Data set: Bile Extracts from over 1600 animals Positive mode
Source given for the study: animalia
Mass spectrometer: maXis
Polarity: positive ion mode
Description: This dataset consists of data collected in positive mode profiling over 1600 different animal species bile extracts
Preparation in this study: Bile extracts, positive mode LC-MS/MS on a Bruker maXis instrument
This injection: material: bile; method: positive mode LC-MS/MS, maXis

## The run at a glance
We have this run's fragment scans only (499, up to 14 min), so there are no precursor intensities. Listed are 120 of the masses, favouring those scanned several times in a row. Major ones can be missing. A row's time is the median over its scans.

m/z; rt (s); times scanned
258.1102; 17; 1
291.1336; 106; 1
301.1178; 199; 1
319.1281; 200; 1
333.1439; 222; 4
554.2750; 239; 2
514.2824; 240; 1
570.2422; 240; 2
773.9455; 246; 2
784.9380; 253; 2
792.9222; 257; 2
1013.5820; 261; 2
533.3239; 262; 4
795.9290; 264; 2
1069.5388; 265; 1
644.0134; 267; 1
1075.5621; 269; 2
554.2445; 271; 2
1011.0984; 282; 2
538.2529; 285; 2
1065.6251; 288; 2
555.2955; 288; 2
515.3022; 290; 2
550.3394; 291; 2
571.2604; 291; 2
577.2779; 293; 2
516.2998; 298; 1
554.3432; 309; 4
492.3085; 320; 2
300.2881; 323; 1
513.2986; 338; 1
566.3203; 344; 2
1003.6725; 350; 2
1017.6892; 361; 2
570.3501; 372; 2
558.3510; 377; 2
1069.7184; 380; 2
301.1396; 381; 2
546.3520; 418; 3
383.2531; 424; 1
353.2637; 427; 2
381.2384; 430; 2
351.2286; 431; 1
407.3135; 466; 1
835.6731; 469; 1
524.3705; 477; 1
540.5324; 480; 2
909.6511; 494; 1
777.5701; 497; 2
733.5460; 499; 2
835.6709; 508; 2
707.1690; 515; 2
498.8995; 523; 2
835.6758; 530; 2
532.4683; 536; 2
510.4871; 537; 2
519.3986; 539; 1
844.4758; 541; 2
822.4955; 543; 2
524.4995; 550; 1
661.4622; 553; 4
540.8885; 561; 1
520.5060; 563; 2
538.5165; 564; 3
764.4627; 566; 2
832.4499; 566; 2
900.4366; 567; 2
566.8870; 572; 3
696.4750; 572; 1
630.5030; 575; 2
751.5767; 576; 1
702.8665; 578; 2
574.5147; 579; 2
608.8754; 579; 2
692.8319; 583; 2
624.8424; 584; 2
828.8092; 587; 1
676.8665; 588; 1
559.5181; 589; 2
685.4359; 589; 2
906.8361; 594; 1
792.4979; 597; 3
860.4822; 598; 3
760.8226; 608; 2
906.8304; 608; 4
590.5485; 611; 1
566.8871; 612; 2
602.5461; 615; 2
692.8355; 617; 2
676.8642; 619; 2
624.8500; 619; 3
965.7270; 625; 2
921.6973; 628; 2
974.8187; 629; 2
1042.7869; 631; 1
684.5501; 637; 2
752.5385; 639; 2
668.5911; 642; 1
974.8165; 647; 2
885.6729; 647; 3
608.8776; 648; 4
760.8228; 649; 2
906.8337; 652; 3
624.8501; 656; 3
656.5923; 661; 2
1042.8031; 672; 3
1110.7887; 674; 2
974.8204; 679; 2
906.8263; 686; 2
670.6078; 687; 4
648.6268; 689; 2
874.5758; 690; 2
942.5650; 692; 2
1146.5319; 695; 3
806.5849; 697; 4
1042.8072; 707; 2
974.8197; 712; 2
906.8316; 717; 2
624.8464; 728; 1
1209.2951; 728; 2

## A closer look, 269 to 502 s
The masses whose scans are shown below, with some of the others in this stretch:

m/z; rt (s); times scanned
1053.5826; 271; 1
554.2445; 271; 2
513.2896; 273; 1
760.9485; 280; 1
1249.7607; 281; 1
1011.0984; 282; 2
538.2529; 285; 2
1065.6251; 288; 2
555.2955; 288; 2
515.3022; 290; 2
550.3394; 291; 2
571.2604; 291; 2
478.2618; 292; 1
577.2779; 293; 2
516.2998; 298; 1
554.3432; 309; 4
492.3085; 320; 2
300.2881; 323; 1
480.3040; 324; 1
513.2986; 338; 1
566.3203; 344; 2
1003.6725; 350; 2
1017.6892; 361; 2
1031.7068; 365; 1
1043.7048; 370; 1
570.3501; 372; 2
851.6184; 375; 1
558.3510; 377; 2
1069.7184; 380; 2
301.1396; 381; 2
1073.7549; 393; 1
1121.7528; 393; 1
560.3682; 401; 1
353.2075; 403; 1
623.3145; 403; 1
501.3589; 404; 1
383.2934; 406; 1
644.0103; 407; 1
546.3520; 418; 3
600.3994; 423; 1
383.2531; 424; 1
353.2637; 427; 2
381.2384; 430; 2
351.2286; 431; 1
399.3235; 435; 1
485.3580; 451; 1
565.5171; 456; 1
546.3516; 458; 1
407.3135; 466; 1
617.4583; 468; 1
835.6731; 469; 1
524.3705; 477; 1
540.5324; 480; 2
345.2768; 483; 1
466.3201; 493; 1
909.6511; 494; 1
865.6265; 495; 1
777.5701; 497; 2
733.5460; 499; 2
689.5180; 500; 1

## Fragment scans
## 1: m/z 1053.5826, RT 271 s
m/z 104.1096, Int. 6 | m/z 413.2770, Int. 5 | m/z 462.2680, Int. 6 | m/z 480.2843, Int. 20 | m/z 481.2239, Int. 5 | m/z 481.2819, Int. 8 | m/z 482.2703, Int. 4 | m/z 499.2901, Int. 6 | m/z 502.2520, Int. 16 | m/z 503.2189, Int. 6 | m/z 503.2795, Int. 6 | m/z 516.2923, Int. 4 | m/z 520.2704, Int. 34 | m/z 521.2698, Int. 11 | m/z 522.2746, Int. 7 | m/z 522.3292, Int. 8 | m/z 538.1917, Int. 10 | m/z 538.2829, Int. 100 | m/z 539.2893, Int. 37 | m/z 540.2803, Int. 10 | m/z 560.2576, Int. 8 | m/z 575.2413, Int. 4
Composition C52H90N2NaO14S2+; not identified further. Much of the strong signal is not assigned to this ion.

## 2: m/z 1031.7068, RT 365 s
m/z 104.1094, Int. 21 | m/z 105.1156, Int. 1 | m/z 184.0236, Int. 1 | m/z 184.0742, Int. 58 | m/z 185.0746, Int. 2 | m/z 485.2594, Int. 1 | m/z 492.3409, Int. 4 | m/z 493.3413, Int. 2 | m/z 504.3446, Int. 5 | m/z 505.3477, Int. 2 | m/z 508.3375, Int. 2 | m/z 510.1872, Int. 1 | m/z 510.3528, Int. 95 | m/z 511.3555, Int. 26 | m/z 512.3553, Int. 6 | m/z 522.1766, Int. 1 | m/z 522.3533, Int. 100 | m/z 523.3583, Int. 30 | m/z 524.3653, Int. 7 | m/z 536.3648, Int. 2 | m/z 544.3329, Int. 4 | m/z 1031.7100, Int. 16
Best ion formula, uncertain: C49H106N2NaO14P2+. Another ion of the same compound would help confirm this.

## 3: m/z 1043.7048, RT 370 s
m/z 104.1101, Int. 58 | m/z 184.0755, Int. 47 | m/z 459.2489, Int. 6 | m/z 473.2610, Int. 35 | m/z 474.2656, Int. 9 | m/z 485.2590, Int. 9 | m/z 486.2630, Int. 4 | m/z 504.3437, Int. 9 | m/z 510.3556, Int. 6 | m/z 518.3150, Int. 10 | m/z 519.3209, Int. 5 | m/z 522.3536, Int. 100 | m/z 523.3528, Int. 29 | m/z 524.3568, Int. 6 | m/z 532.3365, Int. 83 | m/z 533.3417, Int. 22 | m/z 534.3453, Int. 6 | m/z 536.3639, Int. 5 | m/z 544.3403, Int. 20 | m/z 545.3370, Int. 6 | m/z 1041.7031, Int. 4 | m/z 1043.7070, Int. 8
Composition C52H105N2O14P2+; not identified further. Much of the strong signal is not assigned to this ion.

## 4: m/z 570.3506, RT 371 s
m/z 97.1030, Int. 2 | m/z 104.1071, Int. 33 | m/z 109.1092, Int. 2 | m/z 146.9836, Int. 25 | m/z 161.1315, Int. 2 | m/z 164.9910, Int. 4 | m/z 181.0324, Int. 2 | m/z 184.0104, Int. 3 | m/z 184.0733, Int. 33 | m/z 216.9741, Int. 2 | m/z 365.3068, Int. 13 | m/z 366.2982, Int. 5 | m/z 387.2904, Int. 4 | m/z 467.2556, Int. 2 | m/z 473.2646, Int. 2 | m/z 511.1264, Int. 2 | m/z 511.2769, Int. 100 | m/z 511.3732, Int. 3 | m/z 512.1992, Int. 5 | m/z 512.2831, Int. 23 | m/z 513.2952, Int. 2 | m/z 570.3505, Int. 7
A weak lead: LPC 20:2, C28H54NO7P, [M+Na]+.
Peaks:
- 104.1071 C5H14NO+
- 146.9836 C4H4O4P+
- 164.9910 C2H7NaO5P+
- 511.2769 C25H45NaO7P+ (loss of C3H9N)
- 570.3505 C28H54NNaO7P+ (precursor)

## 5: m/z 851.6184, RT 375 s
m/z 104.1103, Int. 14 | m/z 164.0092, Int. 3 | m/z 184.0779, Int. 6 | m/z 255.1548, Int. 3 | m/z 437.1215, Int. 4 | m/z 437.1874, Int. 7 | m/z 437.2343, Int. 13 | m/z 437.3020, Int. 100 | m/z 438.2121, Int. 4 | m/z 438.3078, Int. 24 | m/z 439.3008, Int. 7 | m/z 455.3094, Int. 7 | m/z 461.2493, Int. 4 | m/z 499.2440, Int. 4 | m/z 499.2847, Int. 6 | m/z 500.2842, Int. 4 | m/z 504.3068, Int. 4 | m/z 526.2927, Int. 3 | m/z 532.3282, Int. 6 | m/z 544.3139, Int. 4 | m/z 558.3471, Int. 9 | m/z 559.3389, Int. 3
Best ion formula, uncertain: C54H84NaO6+. A better scan would help confirm this.
Peaks:
- 437.2343 C27H33O5+
- 455.3094 C27H44NaO4+

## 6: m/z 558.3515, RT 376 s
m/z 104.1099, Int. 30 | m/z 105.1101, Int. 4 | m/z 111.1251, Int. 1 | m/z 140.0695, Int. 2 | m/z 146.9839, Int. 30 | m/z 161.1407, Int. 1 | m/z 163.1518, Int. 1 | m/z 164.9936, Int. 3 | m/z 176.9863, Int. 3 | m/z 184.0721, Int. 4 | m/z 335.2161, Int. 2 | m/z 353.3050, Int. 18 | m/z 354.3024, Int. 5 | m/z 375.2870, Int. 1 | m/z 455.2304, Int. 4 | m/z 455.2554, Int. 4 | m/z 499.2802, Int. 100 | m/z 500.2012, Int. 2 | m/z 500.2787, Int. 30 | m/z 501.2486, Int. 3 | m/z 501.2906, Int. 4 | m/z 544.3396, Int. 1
Probably LPC 19:1, C27H54NO7P, as [M+Na]+.
Peaks:
- 146.9839 C4H4O4P+
- 499.2802 C24H45NaO7P+ (loss of C3H9N)
- 500.2787 C23H44NNaO7P+ (loss of C4H10)
- 501.2906 C24H47NaO7P+ (loss of C3H7N)

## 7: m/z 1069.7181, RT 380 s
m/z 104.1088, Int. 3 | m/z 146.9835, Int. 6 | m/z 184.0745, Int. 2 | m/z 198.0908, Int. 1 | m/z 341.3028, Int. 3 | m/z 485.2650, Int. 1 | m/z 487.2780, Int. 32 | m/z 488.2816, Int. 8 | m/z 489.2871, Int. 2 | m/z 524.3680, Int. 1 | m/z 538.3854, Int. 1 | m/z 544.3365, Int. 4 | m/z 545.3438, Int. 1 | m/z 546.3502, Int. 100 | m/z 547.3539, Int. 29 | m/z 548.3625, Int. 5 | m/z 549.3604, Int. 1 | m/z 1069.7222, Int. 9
Composition C52H108N2NaO14P2+; not identified further. Much of the strong signal is not assigned to this ion.

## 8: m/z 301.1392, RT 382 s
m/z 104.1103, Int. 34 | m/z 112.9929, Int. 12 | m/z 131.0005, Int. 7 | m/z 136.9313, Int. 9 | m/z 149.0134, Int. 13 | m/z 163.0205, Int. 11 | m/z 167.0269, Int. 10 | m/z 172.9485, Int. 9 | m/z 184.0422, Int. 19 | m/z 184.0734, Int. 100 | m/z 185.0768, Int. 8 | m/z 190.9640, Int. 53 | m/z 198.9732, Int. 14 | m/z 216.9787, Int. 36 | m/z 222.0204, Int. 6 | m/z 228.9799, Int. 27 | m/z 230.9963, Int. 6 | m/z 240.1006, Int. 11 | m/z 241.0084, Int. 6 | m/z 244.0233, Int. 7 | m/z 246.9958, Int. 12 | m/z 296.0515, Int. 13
Reads as calcium adduct ion (CaC10H26N2O4Na+).

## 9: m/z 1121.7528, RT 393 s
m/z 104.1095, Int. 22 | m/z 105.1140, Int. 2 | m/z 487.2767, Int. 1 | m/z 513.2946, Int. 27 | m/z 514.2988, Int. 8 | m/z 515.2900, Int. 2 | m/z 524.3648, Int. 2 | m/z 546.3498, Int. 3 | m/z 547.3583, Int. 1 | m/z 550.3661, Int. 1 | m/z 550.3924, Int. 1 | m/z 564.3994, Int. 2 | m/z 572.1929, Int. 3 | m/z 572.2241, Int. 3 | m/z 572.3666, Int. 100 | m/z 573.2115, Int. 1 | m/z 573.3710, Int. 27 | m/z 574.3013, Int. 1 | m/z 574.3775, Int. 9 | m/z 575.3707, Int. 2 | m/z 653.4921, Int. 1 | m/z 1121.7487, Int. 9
Composition C56H112N2NaO14P2+; not identified further. Another ion of the same compound would help confirm this. Much of the strong signal is not assigned to this ion.

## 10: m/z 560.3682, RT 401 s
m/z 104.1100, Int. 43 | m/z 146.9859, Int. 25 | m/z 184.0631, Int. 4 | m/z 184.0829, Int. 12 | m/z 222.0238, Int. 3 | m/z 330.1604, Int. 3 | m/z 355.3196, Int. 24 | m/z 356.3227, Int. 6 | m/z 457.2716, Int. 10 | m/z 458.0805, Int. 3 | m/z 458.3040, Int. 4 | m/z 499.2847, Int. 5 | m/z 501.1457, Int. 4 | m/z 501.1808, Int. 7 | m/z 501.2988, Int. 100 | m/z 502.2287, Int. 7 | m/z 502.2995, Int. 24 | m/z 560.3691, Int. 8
A weak lead: LPC 19:0, C27H56NO7P, [M+Na]+.
Peaks:
- 355.3196 C22H43O3+
- 501.2988 C24H47NaO7P+ (loss of C3H9N)
- 560.3691 C27H56NNaO7P+ (precursor)

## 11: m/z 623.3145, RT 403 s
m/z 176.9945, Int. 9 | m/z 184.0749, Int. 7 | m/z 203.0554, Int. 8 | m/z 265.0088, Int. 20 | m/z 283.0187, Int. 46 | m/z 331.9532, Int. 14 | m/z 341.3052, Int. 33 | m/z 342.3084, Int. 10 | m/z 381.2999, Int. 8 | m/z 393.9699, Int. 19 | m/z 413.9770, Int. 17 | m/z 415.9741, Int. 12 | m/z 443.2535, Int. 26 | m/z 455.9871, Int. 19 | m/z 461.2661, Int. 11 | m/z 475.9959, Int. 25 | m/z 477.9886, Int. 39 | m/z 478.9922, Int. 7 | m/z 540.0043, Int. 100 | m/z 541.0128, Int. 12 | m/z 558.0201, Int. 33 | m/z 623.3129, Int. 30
Composition C27H53NaO12P+; not identified further. A better scan would help confirm this.

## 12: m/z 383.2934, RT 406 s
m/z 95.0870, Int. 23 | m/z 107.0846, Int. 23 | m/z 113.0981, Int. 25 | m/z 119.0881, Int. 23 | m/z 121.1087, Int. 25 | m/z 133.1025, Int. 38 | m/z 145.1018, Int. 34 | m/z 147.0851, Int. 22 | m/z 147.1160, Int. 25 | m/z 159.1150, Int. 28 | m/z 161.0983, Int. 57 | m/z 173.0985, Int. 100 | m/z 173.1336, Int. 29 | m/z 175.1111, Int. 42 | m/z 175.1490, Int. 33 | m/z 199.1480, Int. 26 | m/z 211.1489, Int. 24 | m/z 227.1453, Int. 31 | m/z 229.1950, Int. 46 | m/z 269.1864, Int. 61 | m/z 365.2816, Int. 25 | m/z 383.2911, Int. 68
Best ion formula, uncertain: C26H39O2+.
Peaks:
- 107.0846 C8H11+
- 133.1025 C10H13+
- 145.1018 C11H13+
- 147.1160 C11H15+
- 159.1150 C12H15+
- 173.1336 C13H17+
- 175.1111 C12H15O+
- 175.1490 C13H19+
- 199.1480 C15H19+ (loss of C11H20O2)
- 211.1489 C16H19+ (loss of C10H20O2)
- 229.1950 C17H25+ (loss of C9H14O2)
- 365.2816 C26H37O+ (loss of H2O)
- 383.2911 C26H39O2+ (precursor)

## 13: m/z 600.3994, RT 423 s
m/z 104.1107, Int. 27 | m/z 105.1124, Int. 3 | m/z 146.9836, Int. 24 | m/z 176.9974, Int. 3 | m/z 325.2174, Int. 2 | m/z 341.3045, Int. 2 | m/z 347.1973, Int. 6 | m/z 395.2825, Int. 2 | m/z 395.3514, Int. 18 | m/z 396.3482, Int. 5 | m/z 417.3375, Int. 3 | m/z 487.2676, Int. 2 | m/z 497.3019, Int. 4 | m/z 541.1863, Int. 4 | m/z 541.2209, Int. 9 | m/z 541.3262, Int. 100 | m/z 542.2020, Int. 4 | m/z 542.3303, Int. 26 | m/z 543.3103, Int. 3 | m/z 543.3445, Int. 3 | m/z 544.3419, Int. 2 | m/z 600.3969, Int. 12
Ion C30H60NNaO7P+, likely [M+Na]+ of C30H60NO7P; structure open. Class: Glycerophospholipids.
Peaks:
- 146.9836 C4H4O4P+
- 396.3482 C24H46NO3+
- 541.3262 C27H51NaO7P+ (loss of C3H9N)
- 600.3969 C30H60NNaO7P+ (precursor)

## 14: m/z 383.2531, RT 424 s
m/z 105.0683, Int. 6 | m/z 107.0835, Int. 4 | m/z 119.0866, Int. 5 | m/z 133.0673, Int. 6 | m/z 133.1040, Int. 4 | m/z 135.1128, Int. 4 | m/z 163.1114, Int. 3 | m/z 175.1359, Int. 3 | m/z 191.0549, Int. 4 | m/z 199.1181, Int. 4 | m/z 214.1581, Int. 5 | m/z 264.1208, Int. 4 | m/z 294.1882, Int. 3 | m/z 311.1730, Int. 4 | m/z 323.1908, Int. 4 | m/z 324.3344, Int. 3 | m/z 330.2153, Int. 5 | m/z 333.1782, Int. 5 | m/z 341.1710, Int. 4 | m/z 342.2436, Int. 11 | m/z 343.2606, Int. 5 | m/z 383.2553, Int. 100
Best ion formula, uncertain: C25H35O3+. A better scan would help confirm this.

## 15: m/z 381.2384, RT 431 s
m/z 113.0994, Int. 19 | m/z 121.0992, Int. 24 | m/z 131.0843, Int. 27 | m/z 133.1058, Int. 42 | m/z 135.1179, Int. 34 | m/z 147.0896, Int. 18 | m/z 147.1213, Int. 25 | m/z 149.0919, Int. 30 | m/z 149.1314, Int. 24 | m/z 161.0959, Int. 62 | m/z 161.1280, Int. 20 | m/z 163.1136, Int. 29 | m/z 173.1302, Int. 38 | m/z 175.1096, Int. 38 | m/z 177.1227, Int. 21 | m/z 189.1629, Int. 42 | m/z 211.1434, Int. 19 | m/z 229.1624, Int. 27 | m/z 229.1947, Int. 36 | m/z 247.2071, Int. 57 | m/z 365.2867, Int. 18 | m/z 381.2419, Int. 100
By mass alone: 135.1179 C10H15+.

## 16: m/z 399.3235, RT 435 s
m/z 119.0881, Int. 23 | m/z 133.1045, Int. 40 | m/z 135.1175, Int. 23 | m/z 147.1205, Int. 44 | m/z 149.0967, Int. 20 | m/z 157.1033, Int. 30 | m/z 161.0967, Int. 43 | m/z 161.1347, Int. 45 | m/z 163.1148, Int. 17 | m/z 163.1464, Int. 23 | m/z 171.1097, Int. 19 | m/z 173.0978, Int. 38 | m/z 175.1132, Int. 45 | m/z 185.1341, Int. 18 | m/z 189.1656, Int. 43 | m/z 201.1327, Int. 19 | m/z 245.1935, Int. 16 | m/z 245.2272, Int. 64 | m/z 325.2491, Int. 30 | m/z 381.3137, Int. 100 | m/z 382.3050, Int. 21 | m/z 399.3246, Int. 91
Composition C27H43O2+; not identified further. A better scan would help confirm this.

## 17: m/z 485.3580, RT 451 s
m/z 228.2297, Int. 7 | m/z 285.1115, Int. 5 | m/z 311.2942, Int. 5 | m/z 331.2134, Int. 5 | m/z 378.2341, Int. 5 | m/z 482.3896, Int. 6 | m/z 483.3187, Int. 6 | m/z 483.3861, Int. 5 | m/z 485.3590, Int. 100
Best ion formula, uncertain: C29H50NaO4+. Another ion of the same compound would help confirm this.

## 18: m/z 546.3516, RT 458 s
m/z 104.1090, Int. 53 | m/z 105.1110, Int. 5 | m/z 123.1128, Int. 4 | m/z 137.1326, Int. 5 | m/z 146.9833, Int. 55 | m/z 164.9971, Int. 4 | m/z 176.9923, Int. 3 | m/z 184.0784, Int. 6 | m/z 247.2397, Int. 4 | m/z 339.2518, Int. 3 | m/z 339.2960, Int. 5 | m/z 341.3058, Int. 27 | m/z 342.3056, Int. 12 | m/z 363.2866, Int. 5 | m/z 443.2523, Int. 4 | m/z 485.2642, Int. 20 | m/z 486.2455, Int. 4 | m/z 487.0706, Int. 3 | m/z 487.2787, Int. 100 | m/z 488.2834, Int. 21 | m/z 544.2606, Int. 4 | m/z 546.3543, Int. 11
A weak lead: LPC 18:0, C26H54NO7P, [M+Na]+.
Peaks:
- 137.1326 C10H17+
- 146.9833 C4H4O4P+
- 341.3058 C21H41O3+
- 443.2523 C21H41NaO6P+ (loss of C5H13NO)
- 487.2787 C23H45NaO7P+ (loss of C3H9N)
- 546.3543 C26H54NNaO7P+ (precursor)

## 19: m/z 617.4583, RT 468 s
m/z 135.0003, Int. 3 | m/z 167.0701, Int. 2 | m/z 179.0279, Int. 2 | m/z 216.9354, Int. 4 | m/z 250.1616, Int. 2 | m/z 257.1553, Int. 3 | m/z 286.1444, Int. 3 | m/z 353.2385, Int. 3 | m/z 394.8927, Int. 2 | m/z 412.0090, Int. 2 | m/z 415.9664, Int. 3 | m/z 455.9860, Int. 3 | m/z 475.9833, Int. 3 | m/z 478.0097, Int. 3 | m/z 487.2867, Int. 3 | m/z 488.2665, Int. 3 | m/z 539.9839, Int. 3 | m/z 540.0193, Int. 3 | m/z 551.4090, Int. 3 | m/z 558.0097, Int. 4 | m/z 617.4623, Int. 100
Best ion formula, uncertain: C32H66NaO9+. Another ion of the same compound would help confirm this.

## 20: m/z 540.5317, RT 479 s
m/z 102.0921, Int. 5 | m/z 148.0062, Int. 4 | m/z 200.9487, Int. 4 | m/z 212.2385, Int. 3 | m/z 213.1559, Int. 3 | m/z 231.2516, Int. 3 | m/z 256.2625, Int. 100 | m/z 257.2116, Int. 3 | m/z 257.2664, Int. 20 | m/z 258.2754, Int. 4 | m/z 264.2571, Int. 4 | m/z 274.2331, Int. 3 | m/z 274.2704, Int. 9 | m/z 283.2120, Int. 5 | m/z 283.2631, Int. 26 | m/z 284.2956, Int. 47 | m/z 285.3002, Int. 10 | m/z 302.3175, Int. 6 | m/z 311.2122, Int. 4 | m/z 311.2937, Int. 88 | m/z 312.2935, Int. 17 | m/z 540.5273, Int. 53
Tentative formulas, best first: C34H70NO3+ 0.57. The first would be C34H69NO3 as [M+H]+. If C34H70NO3+: fragments: 311.2937 C20H39O2+, 284.2956 C18H38NO+, 283.2631 C18H35O2+, 256.2625 C16H34NO+, 102.0921 C5H12NO+.

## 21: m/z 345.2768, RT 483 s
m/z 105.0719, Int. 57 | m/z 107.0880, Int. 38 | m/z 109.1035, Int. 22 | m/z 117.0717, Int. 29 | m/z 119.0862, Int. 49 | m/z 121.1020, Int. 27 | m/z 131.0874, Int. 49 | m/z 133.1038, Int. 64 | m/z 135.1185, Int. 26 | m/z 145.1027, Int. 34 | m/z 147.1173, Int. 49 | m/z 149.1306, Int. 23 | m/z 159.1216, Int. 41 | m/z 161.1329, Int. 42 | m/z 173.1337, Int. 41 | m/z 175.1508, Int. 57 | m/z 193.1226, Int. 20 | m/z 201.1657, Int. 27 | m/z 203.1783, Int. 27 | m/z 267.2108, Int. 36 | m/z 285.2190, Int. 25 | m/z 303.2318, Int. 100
Composition C23H37O2+; not identified further. A better scan would help confirm this. Much of the strong signal is not assigned to this ion.

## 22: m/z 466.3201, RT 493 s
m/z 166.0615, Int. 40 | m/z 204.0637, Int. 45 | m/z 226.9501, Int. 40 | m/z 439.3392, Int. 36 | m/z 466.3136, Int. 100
Best ion formula, uncertain: C26H44NO6+. Another ion of the same compound would help confirm this.
Peaks:
- 204.0637 C11H10NO3+
- 466.3136 C26H44NO6+ (precursor)

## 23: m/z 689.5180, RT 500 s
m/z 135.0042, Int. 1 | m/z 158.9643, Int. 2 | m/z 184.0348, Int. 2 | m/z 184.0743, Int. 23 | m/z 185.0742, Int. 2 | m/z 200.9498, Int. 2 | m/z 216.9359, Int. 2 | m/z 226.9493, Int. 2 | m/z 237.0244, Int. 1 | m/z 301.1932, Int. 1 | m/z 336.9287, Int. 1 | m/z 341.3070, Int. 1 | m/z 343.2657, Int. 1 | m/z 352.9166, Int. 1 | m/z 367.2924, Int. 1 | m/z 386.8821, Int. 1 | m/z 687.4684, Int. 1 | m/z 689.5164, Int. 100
Best ion formula, uncertain: C37H74N2O7P+. A better scan would help confirm this.
Peaks:
- 184.0348 C4H11NO5P+
- 343.2657 C23H35O2+
- 367.2924 C21H39N2O3+
- 689.5164 C37H74N2O7P+ (precursor)

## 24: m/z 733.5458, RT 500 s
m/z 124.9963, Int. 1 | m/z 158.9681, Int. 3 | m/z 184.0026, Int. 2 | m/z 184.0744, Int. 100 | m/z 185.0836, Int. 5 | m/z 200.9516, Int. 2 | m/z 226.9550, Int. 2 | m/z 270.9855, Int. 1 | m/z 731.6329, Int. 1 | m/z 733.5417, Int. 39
Best ion formula, uncertain: C39H78N2O8P+. Another ion of the same compound would help confirm this.

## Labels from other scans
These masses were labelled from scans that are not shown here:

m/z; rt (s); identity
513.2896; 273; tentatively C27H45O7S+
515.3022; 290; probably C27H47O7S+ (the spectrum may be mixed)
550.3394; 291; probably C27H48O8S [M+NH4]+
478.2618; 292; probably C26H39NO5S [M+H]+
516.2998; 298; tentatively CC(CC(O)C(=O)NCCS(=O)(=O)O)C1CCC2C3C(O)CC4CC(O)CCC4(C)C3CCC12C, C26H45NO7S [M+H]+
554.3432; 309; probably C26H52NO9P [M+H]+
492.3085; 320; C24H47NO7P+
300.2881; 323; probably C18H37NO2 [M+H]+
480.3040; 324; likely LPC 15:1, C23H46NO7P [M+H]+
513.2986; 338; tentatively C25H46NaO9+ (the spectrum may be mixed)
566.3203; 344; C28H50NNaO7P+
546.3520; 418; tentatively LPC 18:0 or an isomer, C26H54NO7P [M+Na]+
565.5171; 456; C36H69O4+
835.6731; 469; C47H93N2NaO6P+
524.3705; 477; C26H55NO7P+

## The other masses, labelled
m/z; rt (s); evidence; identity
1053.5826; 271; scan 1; probably C52H90N2NaO14S2+ (the spectrum may be mixed)
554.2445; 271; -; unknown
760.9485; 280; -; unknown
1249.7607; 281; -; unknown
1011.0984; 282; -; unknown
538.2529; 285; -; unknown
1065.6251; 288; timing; probably [2M+H]+ of the molecule that gives 550.3394 (C27H48O8S)
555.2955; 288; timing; probably [M+Na]+ of the molecule that gives 550.3394 (C27H48O8S)
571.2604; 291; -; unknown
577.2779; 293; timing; probably [M+2Na-H]+ of the molecule that gives 550.3394 (C27H48O8S)
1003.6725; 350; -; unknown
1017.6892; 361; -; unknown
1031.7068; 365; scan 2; tentatively C49H106N2NaO14P2+
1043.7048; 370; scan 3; probably C52H105N2O14P2+ (the spectrum may be mixed)
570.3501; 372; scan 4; tentatively LPC 20:2, C28H54NO7P [M+Na]+
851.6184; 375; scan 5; tentatively C54H84NaO6+
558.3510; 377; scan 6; likely LPC 19:1, C27H54NO7P [M+Na]+
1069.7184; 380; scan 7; probably C52H108N2NaO14P2+ (the spectrum may be mixed)
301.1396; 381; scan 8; probably a calcium adduct ion
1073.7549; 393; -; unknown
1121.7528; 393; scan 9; probably C56H112N2NaO14P2+ (the spectrum may be mixed)
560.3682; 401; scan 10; tentatively LPC 19:0, C27H56NO7P [M+Na]+
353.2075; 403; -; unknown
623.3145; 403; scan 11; probably C27H53NaO12P+
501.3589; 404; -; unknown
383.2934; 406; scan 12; tentatively C26H39O2+
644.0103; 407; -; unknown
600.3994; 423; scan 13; probably C30H60NO7P [M+Na]+
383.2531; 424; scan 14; tentatively C25H35O3+
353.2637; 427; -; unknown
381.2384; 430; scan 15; unknown
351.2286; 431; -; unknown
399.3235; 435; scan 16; probably C27H43O2+
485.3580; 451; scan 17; tentatively C29H50NaO4+
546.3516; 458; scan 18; tentatively LPC 18:0, C26H54NO7P [M+Na]+
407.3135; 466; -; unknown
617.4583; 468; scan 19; tentatively C32H66NaO9+
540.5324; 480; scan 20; unknown
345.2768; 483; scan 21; probably C23H37O2+ (the spectrum may be mixed)
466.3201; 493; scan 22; tentatively C26H44NO6+
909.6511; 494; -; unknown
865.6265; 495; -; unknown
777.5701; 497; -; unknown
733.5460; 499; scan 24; tentatively C39H78N2O8P+
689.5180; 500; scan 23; tentatively C37H74N2O7P+

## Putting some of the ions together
- At 291 s, 4 masses probably come from one molecule, C27H48O8S: 550.3394 [M+NH4]+, 555.2955 [M+Na]+, 577.2779 [M+2Na-H]+ and 1065.6251 [2M+H]+.